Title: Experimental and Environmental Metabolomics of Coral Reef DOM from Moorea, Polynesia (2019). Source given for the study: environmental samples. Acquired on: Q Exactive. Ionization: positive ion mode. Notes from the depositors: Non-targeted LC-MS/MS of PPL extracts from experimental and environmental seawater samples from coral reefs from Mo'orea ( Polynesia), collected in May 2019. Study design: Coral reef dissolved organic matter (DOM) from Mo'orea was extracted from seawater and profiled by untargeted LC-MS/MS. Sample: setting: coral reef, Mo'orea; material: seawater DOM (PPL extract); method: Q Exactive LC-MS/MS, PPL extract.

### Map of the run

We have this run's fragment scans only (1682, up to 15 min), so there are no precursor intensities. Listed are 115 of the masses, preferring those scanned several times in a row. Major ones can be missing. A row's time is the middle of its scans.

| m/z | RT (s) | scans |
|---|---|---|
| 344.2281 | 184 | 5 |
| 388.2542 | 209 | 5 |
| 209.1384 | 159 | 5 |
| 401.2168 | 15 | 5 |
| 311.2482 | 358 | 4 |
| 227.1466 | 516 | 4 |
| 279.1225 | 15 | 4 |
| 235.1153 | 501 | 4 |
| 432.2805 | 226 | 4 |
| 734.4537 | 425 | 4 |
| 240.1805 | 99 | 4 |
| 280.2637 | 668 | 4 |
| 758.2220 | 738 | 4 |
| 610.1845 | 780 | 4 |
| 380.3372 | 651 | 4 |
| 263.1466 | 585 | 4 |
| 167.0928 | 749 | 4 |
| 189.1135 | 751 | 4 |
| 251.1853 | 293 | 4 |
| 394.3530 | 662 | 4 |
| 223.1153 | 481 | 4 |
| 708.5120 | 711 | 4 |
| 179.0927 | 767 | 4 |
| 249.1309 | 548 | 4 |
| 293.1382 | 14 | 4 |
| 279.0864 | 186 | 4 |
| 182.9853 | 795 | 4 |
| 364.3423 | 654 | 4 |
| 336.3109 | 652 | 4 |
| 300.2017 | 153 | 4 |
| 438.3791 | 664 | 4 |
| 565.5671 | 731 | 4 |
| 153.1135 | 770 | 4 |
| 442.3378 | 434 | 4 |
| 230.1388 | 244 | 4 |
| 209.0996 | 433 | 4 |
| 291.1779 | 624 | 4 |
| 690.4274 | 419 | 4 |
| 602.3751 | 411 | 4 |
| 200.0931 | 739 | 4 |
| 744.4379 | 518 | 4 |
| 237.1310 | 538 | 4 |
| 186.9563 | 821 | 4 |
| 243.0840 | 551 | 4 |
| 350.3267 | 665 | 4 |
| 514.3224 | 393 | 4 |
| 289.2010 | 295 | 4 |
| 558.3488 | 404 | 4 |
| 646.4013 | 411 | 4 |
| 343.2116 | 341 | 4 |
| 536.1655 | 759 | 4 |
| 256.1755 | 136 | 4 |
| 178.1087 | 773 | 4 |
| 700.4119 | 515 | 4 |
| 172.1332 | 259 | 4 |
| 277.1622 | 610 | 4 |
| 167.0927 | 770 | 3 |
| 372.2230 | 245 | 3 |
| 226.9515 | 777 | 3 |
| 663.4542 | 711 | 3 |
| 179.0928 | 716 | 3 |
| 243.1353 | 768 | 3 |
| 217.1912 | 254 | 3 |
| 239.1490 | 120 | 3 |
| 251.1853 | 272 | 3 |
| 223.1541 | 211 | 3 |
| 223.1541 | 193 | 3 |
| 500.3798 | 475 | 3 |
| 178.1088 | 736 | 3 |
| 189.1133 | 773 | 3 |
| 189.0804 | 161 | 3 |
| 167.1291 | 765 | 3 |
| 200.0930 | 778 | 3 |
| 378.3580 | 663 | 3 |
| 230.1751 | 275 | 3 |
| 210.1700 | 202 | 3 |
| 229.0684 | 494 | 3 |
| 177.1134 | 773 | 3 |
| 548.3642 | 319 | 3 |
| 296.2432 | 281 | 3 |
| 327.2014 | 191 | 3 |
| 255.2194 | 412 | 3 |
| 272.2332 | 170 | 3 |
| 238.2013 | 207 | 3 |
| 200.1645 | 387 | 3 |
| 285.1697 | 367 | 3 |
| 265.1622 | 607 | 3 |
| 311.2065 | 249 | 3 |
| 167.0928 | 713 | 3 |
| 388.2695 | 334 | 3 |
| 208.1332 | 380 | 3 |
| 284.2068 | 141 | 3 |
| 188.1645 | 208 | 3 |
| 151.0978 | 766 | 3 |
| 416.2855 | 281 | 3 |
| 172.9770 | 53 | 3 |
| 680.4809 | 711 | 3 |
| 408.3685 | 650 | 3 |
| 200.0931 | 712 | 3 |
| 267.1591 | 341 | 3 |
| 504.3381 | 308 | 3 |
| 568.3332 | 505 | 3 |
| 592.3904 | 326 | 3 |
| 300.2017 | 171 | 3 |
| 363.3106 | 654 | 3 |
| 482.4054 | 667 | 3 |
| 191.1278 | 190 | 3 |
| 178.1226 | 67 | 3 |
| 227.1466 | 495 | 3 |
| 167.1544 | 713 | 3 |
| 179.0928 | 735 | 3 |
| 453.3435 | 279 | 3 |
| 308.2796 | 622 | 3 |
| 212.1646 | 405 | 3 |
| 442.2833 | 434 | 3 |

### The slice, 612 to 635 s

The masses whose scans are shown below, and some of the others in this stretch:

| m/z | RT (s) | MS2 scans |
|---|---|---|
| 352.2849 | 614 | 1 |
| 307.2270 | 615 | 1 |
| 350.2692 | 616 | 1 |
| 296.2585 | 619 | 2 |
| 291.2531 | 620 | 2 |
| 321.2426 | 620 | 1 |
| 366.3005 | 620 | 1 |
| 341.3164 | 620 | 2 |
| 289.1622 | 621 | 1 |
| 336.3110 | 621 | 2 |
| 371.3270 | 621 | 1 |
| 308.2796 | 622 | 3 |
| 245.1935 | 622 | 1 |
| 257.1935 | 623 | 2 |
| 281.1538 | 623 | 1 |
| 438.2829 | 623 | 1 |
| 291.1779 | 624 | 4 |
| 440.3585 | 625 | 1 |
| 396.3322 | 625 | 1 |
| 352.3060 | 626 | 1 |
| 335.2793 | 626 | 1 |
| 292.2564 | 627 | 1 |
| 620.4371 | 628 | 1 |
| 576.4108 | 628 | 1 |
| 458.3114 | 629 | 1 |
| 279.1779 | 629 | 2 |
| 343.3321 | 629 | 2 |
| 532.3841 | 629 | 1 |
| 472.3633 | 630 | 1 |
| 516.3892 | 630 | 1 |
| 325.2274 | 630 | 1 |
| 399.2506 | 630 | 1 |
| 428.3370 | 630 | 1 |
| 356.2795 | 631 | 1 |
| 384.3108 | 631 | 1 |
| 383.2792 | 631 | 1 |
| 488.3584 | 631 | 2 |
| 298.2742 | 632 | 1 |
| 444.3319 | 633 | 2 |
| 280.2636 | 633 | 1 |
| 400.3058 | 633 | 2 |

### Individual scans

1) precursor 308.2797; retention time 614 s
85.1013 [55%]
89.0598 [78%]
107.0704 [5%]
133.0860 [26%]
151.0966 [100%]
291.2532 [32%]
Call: Tentatively 2-[2-(2-decoxyethoxy)ethoxy]ethanol, CCCCCCCCCCOCCOCCOCCO or a related isomer (C16H34O4, [M+NH4]+).
Fragment ions: 85.1013: C6H13+; 107.0704: C4H11O3+; 151.0966: C6H15O4+; 291.2532: C16H35O4+ (loss of NH3)

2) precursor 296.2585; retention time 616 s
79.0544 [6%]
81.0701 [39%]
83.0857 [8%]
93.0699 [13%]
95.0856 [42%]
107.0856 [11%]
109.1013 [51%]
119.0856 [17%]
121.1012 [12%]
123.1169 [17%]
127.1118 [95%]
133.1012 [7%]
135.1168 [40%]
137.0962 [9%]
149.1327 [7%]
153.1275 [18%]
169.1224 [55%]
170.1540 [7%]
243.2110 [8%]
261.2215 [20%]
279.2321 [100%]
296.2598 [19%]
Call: The ion is C18H34NO2+.
Fragment ions: 79.0544: C6H7+; 81.0701: C6H9+; 83.0857: C6H11+; 93.0699: C7H9+; 95.0856: C7H11+; 107.0856: C8H11+; 109.1013: C8H13+; 119.0856: C9H11+; 121.1012: C9H13+; 123.1169: C9H15+; 127.1118: C8H15O+; 133.1012: C10H13+; 135.1168: C10H15+; 137.0962: C9H13O+; 149.1327: C11H17+; 153.1275: C10H17O+; 169.1224: C10H17O2+; 170.1540: C10H20NO+; 243.2110: C18H27+ (loss of 2 H2O + NH3); 261.2215: C18H29O+ (loss of H2O + NH3); 279.2321: C18H31O2+ (loss of NH3); 296.2598: C18H34NO2+ (precursor)

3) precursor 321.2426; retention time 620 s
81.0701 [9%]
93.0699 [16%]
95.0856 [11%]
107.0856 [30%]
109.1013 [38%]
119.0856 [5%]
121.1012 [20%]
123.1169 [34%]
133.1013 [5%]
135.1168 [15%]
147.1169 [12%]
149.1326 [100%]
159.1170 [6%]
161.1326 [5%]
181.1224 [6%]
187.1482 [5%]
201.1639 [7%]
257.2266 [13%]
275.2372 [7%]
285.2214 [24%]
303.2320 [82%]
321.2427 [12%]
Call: The ion is C20H33O3+. Likely class: Prenol lipids.
Fragment ions: 81.0701: C6H9+; 93.0699: C7H9+; 95.0856: C7H11+; 107.0856: C8H11+; 109.1013: C8H13+; 119.0856: C9H11+; 121.1012: C9H13+; 123.1169: C9H15+; 133.1013: C10H13+; 135.1168: C10H15+; 147.1169: C11H15+; 149.1326: C11H17+; 159.1170: C12H15+; 161.1326: C12H17+; 181.1224: C11H17O2+; 187.1482: C14H19+; 201.1639: C15H21+; 257.2266: C19H29+ (loss of CH2O2 + H2O); 275.2372: C19H31O+ (loss of CH2O2); 285.2214: C20H29O+ (loss of 2 H2O); 303.2320: C20H31O2+ (loss of H2O); 321.2427: C20H33O3+ (precursor)

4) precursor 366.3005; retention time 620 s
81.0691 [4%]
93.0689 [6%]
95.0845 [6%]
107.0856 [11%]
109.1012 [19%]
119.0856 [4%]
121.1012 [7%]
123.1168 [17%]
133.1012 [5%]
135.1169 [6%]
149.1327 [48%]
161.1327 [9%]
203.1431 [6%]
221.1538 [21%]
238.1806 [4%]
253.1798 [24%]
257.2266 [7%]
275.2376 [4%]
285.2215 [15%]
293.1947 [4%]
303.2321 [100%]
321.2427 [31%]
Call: The ion is C22H40NO3+. Likely class: Prenol lipids.
Fragment ions: 81.0691: C6H9+; 107.0856: C8H11+; 109.1012: C8H13+; 119.0856: C9H11+; 121.1012: C9H13+; 123.1168: C9H15+; 133.1012: C10H13+; 135.1169: C10H15+; 149.1327: C11H17+; 161.1327: C12H17+; 221.1538: C14H21O2+; 238.1806: C14H24NO2+; 253.1798: C15H25O3+; 257.2266: C19H29+; 275.2376: C19H31O+ (loss of C3H9NO2); 285.2215: C20H29O+; 303.2321: C20H31O2+; 321.2427: C20H33O3+ (loss of C2H7N)

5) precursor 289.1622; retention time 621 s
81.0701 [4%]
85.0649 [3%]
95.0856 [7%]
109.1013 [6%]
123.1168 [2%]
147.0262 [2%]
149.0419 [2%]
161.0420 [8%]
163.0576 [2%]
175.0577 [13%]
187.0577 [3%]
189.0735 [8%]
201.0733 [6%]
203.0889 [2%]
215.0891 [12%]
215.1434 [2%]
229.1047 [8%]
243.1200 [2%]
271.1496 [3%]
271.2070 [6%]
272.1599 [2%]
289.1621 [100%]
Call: Precursor loses C2H6O to 243.1200. Ranked ion formulas (unconfirmed): C18H25OS+ 0.55; C12H26NaO6+ 0.12. Under C18H25OS+: assigned product ions: 243.1200 C16H19S+, 229.1047 C15H17S+, 215.1434 C15H19O+, 215.0891 C14H15S+, 203.0889 C13H15S+, 201.0733 C13H13S+, 189.0735 C12H13S+, 187.0577 C12H11S+, 175.0577 C11H11S+, 163.0576 C10H11S+, 161.0420 C10H9S+, 149.0419 C9H9S+, 147.0262 C9H7S+, 123.1168 C9H15+, 109.1013 C8H13+, 95.0856 C7H11+, 85.0649 C5H9O+, 81.0701 C6H9+. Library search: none.

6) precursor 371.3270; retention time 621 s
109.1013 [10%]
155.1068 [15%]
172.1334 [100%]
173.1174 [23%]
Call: Best ion formula, uncertain: C21H43N2O3+. This ion alone may not settle the call.
Fragment ions: 109.1013: C8H13+; 155.1068: C9H15O2+; 172.1334: C9H18NO2+; 173.1174: C9H17O3+

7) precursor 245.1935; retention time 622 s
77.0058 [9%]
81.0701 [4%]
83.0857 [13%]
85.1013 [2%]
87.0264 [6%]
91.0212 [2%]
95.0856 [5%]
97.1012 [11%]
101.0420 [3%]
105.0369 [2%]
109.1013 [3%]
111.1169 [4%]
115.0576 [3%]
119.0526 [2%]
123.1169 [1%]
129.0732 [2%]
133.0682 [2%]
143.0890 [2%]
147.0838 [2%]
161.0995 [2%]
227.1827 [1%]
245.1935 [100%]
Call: Ion C14H29OS+, likely [M+H]+ of C14H28OS; structure open.
Fragment ions: 77.0058: C2H5OS+; 81.0701: C6H9+; 83.0857: C6H11+; 85.1013: C6H13+; 87.0264: C4H7S+; 91.0212: C3H7OS+; 95.0856: C7H11+; 97.1012: C7H13+; 101.0420: C5H9S+; 105.0369: C4H9OS+; 109.1013: C8H13+; 111.1169: C8H15+; 115.0576: C6H11S+; 119.0526: C5H11OS+; 123.1169: C9H15+; 129.0732: C7H13S+; 133.0682: C6H13OS+; 143.0890: C8H15S+; 147.0838: C7H15OS+ (loss of C7H14); 161.0995: C8H17OS+ (loss of C6H12); 227.1827: C14H27S+ (loss of H2O); 245.1935: C14H29OS+ (precursor)

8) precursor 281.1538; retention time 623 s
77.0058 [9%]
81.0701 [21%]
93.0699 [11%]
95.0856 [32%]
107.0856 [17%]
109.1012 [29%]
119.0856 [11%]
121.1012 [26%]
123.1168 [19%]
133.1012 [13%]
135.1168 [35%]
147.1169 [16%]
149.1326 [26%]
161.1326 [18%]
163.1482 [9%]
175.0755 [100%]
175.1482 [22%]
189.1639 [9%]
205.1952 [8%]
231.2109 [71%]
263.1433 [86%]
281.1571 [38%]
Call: The ion is C19H21O2+.
Fragment ions: 81.0701: C6H9+; 93.0699: C7H9+; 95.0856: C7H11+; 107.0856: C8H11+; 109.1012: C8H13+; 119.0856: C9H11+; 121.1012: C9H13+; 123.1168: C9H15+; 133.1012: C10H13+; 135.1168: C10H15+; 147.1169: C11H15+; 149.1326: C11H17+; 161.1326: C12H17+; 175.0755: C11H11O2+; 263.1433: C19H19O+ (loss of H2O); 281.1571: C19H21O2+ (precursor)

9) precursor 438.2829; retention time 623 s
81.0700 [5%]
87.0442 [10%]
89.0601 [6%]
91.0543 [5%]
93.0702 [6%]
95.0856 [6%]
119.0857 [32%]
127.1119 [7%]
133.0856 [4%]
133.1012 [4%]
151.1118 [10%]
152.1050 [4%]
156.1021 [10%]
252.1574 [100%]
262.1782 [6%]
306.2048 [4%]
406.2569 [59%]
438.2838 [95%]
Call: Best ion formula, uncertain: C22H41NNaO6+. This ion alone may not settle the call.
Fragment ions: 81.0700: C6H9+; 87.0442: C4H7O2+; 91.0543: C7H7+; 93.0702: C7H9+; 95.0856: C7H11+; 119.0857: C9H11+; 127.1119: C8H15O+; 133.1012: C10H13+; 151.1118: C10H15O+; 152.1050: C7H15NNaO+; 156.1021: C8H14NO2+; 252.1574: C12H23NNaO3+; 262.1782: C14H25NNaO2+; 306.2048: C16H29NNaO3+; 406.2569: C21H37NNaO5+ (loss of CH4O); 438.2838: C22H41NNaO6+ (precursor)

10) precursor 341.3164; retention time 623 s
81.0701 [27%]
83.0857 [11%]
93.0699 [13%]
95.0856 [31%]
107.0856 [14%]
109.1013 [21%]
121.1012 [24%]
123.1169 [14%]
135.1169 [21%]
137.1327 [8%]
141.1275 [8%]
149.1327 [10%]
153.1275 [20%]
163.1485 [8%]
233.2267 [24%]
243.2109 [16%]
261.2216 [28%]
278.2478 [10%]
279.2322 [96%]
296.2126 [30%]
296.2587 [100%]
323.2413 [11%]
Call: Best ion formula, uncertain: C20H41N2O2+. This ion alone may not settle the call.
Fragment ions: 81.0701: C6H9+; 83.0857: C6H11+; 93.0699: C7H9+; 95.0856: C7H11+; 107.0856: C8H11+; 109.1013: C8H13+; 121.1012: C9H13+; 123.1169: C9H15+; 135.1169: C10H15+; 137.1327: C10H17+; 141.1275: C9H17O+; 149.1327: C11H17+; 153.1275: C10H17O+; 163.1485: C12H19+; 233.2267: C17H29+; 278.2478: C18H32NO+; 296.2587: C18H34NO2+ (loss of C2H7N)

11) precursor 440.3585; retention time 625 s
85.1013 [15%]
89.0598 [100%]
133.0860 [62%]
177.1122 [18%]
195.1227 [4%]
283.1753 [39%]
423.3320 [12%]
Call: Ion C22H50NO7+, likely [M+NH4]+ of C22H46O7; structure open. Likely class: Organooxygen compounds.
Fragment ions: 85.1013: C6H13+; 89.0598: C4H9O2+; 133.0860: C6H13O3+; 177.1122: C8H17O4+; 195.1227: C8H19O5+; 283.1753: C12H27O7+; 423.3320: C22H47O7+ (loss of NH3)
Ranked candidates for C22H46O7 [M+NH4]+: 45% CCCCCCCCCCOCCOCCOCCOCCOCCOCCO; 6% CC(C)CCCCCCCOCCOCCOCCOCCOCCOCCO; 49% something else

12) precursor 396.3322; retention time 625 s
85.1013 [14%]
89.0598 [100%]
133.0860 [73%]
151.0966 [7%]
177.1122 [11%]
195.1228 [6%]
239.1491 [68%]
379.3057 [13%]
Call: Tentatively 2-[2-[2-[2-(2-decoxyethoxy)ethoxy]ethoxy]ethoxy]ethanol, CCCCCCCCCCOCCOCCOCCOCCOCCO or a related isomer (C20H42O6, [M+NH4]+). Likely class: Organooxygen compounds.
Fragment ions: 85.1013: C6H13+; 89.0598: C4H9O2+; 133.0860: C6H13O3+; 151.0966: C6H15O4+; 177.1122: C8H17O4+; 195.1228: C8H19O5+; 239.1491: C10H23O6+; 379.3057: C20H43O6+ (loss of NH3)

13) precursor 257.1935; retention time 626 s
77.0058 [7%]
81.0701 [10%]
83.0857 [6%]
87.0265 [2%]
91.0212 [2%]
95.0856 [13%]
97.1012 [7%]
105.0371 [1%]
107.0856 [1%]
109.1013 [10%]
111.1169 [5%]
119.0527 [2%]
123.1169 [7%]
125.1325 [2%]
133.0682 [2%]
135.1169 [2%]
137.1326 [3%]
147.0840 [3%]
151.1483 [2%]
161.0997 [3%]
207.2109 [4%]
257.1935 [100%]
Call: The ion is C15H29OS+.
Fragment ions: 77.0058: C2H5OS+; 81.0701: C6H9+; 83.0857: C6H11+; 87.0265: C4H7S+; 91.0212: C3H7OS+; 95.0856: C7H11+; 97.1012: C7H13+; 105.0371: C4H9OS+; 107.0856: C8H11+; 109.1013: C8H13+; 111.1169: C8H15+; 119.0527: C5H11OS+; 123.1169: C9H15+; 125.1325: C9H17+; 133.0682: C6H13OS+; 135.1169: C10H15+; 137.1326: C10H17+; 147.0840: C7H15OS+; 151.1483: C11H19+; 161.0997: C8H17OS+ (loss of C7H12); 207.2109: C15H27+ (loss of H2OS); 257.1935: C15H29OS+ (precursor)

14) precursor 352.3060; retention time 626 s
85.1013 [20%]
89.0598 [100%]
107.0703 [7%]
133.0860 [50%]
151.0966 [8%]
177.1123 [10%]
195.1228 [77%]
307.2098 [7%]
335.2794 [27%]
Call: Ion C18H42NO5+, likely [M+NH4]+ of C18H38O5; structure open.
Fragment ions: 85.1013: C6H13+; 107.0703: C4H11O3+; 151.0966: C6H15O4+; 195.1228: C8H19O5+; 335.2794: C18H39O5+ (loss of NH3)
Ranked candidates for C18H38O5 [M+NH4]+: 37% 2-[2-[2-(2-decoxyethoxy)ethoxy]ethoxy]ethanol, CCCCCCCCCCOCCOCCOCCOCCO; 5% 2-[2-[2-[2-(8-methylnonoxy)ethoxy]ethoxy]ethoxy]ethanol, CC(C)CCCCCCCOCCOCCOCCOCCO; 58% something else

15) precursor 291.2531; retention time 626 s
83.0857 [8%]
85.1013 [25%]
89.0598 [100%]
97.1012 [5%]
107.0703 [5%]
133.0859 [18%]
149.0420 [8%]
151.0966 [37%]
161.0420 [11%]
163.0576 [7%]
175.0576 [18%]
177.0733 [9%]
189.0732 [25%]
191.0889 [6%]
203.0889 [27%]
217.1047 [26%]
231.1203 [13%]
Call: Elutes with scan 1, and the two masses fit one molecule, C16H34O4, as [M+NH4]+ there and [M+H]+ here. Tentatively 2-[2-(2-decoxyethoxy)ethoxy]ethanol, CCCCCCCCCCOCCOCCOCCO or a related isomer (C16H34O4, [M+H]+). Likely class: Organooxygen compounds.
Fragment ions: 83.0857: C6H11+; 85.1013: C6H13+; 97.1012: C7H13+; 107.0703: C4H11O3+; 151.0966: C6H15O4+

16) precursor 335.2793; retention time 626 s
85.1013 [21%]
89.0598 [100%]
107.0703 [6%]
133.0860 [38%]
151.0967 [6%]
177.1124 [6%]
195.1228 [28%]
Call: Appears at about the same time as scan 14, and the two masses fit one molecule, C18H38O5, as [M+NH4]+ there and [M+H]+ here. That would make the ion C18H39O5+.
Fragment ions: 85.1013: C6H13+; 107.0703: C4H11O3+; 151.0967: C6H15O4+; 195.1228: C8H19O5+

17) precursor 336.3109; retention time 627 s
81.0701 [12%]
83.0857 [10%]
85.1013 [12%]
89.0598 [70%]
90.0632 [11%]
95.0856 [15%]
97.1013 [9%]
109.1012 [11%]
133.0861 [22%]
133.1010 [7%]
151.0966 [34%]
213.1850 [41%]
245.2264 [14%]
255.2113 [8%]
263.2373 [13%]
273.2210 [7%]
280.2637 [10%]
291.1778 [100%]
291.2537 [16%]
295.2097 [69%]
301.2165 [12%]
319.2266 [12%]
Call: The ion is C18H42NO4+. Much of the strong signal is not assigned to this ion.

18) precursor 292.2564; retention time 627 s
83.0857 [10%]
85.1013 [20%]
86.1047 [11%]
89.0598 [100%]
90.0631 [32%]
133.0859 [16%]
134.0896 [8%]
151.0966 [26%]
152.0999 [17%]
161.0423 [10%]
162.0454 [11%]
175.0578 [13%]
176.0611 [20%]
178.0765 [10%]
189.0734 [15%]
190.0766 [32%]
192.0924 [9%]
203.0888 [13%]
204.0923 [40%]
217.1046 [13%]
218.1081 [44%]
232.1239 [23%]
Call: Fragments with one fitting formula: 89.0598 C4H9O2+, 85.1013 C6H13+, 83.0857 C6H11+. Often a marker: 89.0598 (polyethylene glycol unit); isomers are possible. Formula: undetermined. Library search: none.

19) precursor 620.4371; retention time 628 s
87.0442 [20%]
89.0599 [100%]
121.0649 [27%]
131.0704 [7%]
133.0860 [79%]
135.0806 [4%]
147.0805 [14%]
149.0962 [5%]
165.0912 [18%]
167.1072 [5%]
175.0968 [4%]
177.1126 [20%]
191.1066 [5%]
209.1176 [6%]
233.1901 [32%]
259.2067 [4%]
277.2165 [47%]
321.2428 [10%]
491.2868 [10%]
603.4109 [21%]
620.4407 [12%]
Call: Level 3: related to the [M+NH4]+ ion of Nonoxynol-9, CCCCCCCCCc1ccc(OCCOCCOCCOCCOCCOCCOCCOCCOCCO)cc1, with -CH2 (-14.0157 Da). That gives C32H58O10 ([M+NH4]+). Reads as one CH2 fewer (demethylated form or lower homolog). The scaffold is a hypothesis.
Fragment ions: 87.0442: C4H7O2+; 89.0599: C4H9O2+; 121.0649: C8H9O+; 131.0704: C6H11O3+; 133.0860: C6H13O3+; 135.0806: C9H11O+; 147.0805: C10H11O+; 149.0962: C10H13O+; 165.0912: C10H13O2+; 175.0968: C8H15O4+; 177.1126: C8H17O4+; 191.1066: C12H15O2+; 209.1176: C12H17O3+; 233.1901: C16H25O+; 259.2067: C18H27O+; 277.2165: C18H29O2+; 321.2428: C20H33O3+; 491.2868: C24H43O10+; 603.4109: C32H59O10+ (loss of NH3); 620.4407: C32H62NO10+ (precursor)

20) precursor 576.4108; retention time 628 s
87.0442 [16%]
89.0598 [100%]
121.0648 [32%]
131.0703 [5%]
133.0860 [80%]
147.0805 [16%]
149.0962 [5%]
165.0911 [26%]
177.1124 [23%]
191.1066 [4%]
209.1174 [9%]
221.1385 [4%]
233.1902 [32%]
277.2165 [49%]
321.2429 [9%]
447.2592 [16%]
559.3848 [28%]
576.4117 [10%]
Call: [M+NH4]+ of C30H54O9; best candidate, uncertain: Anapoe-X-114, CC(C)(C)CC(C)(C)c1ccc(OCCOCCOCCOCCOCCOCCOCCOCCO)cc1.
Fragment ions: 87.0442: C4H7O2+; 89.0598: C4H9O2+; 121.0648: C8H9O+; 131.0703: C6H11O3+; 133.0860: C6H13O3+; 147.0805: C10H11O+; 149.0962: C10H13O+; 165.0911: C10H13O2+; 177.1124: C8H17O4+; 191.1066: C12H15O2+; 209.1174: C12H17O3+; 221.1385: C10H21O5+; 233.1902: C16H25O+; 277.2165: C18H29O2+; 447.2592: C22H39O9+; 559.3848: C30H55O9+ (loss of NH3); 576.4117: C30H58NO9+ (precursor)
Ranked candidates for C30H54O9 [M+NH4]+: 53% Anapoe-X-114, CC(C)(C)CC(C)(C)c1ccc(OCCOCCOCCOCCOCCOCCOCCOCCO)cc1; 11% CCCCCCCCc1ccc(OCCOCCOCCOCCOCCOCCOCCOCCO)cc1; 36% something else

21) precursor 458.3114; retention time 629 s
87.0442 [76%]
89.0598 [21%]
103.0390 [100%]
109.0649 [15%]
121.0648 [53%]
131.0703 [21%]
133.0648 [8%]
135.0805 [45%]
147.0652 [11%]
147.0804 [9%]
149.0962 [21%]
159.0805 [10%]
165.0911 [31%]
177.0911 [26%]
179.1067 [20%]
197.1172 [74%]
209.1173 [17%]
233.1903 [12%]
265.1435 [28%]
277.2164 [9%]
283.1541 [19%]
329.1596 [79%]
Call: Ion C24H44NO7+, likely [M+NH4]+ of C24H40O7; structure open.
Fragment ions: 87.0442: C4H7O2+; 103.0390: C4H7O3+; 109.0649: C7H9O+; 121.0648: C8H9O+; 131.0703: C6H11O3+; 133.0648: C9H9O+; 135.0805: C9H11O+; 147.0652: C6H11O4+; 147.0804: C10H11O+; 149.0962: C10H13O+; 159.0805: C11H11O+; 165.0911: C10H13O2+; 177.0911: C11H13O2+; 179.1067: C11H15O2+; 197.1172: C11H17O3+; 209.1173: C12H17O3+; 233.1903: C16H25O+; 277.2164: C18H29O2+; 283.1541: C15H23O5+; 329.1596: C16H25O7+
Ranked candidates for C24H40O7 [M+NH4]+: 12% CC(C)(C)CC(C)(C)c1ccc(OCCOCCOCCOCCOCC(=O)O)cc1 (in silico); 10% CCCCCC(C)(C)c1ccc(OCCOCCOCCOCCOCC(=O)O)cc1; 78% something else

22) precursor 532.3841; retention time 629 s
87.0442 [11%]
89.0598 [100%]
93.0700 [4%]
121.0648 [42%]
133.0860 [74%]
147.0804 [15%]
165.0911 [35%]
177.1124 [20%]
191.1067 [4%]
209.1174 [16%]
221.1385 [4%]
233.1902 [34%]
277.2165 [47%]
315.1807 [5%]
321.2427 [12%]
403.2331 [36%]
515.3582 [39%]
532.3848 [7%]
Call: [M+NH4]+ of C28H50O8, probably CC(C)(C)CC(C)(C)c1ccc(OCCOCCOCCOCCOCCOCCOCCO)cc1. Likely class: Benzene and substituted derivatives.
Fragment ions: 87.0442: C4H7O2+; 93.0700: C7H9+; 121.0648: C8H9O+; 147.0804: C10H11O+; 165.0911: C10H13O2+; 191.1067: C12H15O2+; 209.1174: C12H17O3+; 233.1902: C16H25O+ from *CCOc1ccc(C(C)(C)CC(C)(C)C)cc1; 277.2165: C18H29O2+ from *CCOCCOc1ccc(C(C)(C)CC(C)(C)C)cc1; 315.1807: C16H27O6+; 403.2331: C20H35O8+ from *c1ccc(OCCOCCOCCOCCOCCOCCOCCO)cc1; 515.3582: C28H51O8+ (loss of NH3); 532.3848: C28H54NO8+ (precursor)
Ranked candidates for C28H50O8 [M+NH4]+: 78% CC(C)(C)CC(C)(C)c1ccc(OCCOCCOCCOCCOCCOCCOCCO)cc1; 22% something else

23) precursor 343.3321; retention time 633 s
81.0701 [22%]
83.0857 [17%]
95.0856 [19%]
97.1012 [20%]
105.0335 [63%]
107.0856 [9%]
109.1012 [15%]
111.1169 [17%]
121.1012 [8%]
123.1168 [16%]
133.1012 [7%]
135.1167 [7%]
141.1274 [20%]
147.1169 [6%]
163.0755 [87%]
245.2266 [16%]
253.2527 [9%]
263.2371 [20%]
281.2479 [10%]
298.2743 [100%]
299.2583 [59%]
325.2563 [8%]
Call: Precursor loses C2H7N to 298.2743. Fragments with one fitting formula: 141.1274 C9H17O+, 135.1167 C10H15+, 133.1012 C10H13+, 123.1168 C9H15+, 121.1012 C9H13+, 111.1169 C8H15+, 109.1012 C8H13+, 107.0856 C8H11+, 97.1012 C7H13+, 95.0856 C7H11+, 83.0857 C6H11+, 81.0701 C6H9+. Ranked ion formulas (unconfirmed): C20H43N2O2+ 0.35. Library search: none.

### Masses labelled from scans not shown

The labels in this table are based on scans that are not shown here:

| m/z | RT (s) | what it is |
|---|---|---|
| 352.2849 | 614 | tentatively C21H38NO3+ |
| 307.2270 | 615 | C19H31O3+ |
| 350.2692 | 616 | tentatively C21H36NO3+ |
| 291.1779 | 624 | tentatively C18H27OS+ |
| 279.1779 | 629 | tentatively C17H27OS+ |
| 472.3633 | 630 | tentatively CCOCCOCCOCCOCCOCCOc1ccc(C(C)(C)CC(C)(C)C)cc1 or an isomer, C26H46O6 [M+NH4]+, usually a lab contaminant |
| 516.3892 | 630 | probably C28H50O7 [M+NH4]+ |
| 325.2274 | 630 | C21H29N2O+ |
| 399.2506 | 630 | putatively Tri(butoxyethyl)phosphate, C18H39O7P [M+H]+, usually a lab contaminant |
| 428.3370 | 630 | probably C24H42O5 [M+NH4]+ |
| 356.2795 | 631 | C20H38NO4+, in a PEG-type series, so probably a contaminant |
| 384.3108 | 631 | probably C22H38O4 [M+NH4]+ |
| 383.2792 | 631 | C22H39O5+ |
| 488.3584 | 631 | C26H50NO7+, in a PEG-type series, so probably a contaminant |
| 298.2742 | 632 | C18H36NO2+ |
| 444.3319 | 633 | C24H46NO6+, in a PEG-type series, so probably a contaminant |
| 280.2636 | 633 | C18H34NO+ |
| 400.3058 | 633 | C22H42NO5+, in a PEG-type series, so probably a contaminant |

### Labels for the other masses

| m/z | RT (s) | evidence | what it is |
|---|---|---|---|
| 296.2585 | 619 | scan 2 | C18H34NO2+ |
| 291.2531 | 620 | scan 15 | tentatively 2-[2-(2-decoxyethoxy)ethoxy]ethanol or an isomer, C16H34O4 [M+H]+, usually a lab contaminant |
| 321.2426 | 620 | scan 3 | C20H33O3+ |
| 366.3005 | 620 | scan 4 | C22H40NO3+ |
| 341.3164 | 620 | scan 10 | tentatively C20H41N2O2+ |
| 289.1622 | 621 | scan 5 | unlabelled |
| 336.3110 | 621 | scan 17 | probably C18H42NO4+ (the spectrum may be mixed), in a PEG-type series, so probably a contaminant |
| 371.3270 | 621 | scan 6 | tentatively C21H43N2O3+ |
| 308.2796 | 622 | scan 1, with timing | probably [M+NH4]+ of the molecule that gives 291.2531 (tentatively 2-[2-(2-decoxyethoxy)ethoxy]ethanol or an isomer), usually a lab contaminant |
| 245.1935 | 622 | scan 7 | probably C14H28OS [M+H]+ |
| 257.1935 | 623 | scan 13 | C15H29OS+ |
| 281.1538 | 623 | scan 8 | C19H21O2+ |
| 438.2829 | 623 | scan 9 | tentatively C22H41NNaO6+ |
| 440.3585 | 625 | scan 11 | probably C22H46O7 [M+NH4]+ |
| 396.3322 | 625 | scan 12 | tentatively 2-[2-[2-[2-(2-decoxyethoxy)ethoxy]ethoxy]ethoxy]ethanol or an isomer, C20H42O6 [M+NH4]+, usually a lab contaminant |
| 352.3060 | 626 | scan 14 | probably C18H38O5 [M+NH4]+ |
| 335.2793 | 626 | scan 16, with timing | probably [M+H]+ of the molecule that gives 352.3060 (C18H38O5) |
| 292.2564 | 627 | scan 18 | unlabelled |
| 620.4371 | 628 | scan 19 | probably C32H58O10 [M+NH4]+, in a PEG-type series, so probably a contaminant |
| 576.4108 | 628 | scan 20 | tentatively Anapoe-X-114, C30H54O9 [M+NH4]+, usually a lab contaminant |
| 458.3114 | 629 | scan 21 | probably C24H40O7 [M+NH4]+ |
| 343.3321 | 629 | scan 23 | unlabelled |
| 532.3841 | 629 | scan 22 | likely CC(C)(C)CC(C)(C)c1ccc(OCCOCCOCCOCCOCCOCCOCCO)cc1, C28H50O8 [M+NH4]+, usually a lab contaminant |

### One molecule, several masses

- At 620 s, 2 masses probably come from one molecule, tentatively 2-[2-(2-decoxyethoxy)ethoxy]ethanol or an isomer (C16H34O4), usually a lab contaminant: 291.2531 [M+H]+ and 308.2796 [M+NH4]+.
- At 626 s, 2 masses probably come from one molecule, C18H38O5: 352.3060 [M+NH4]+ and 335.2793 [M+H]+.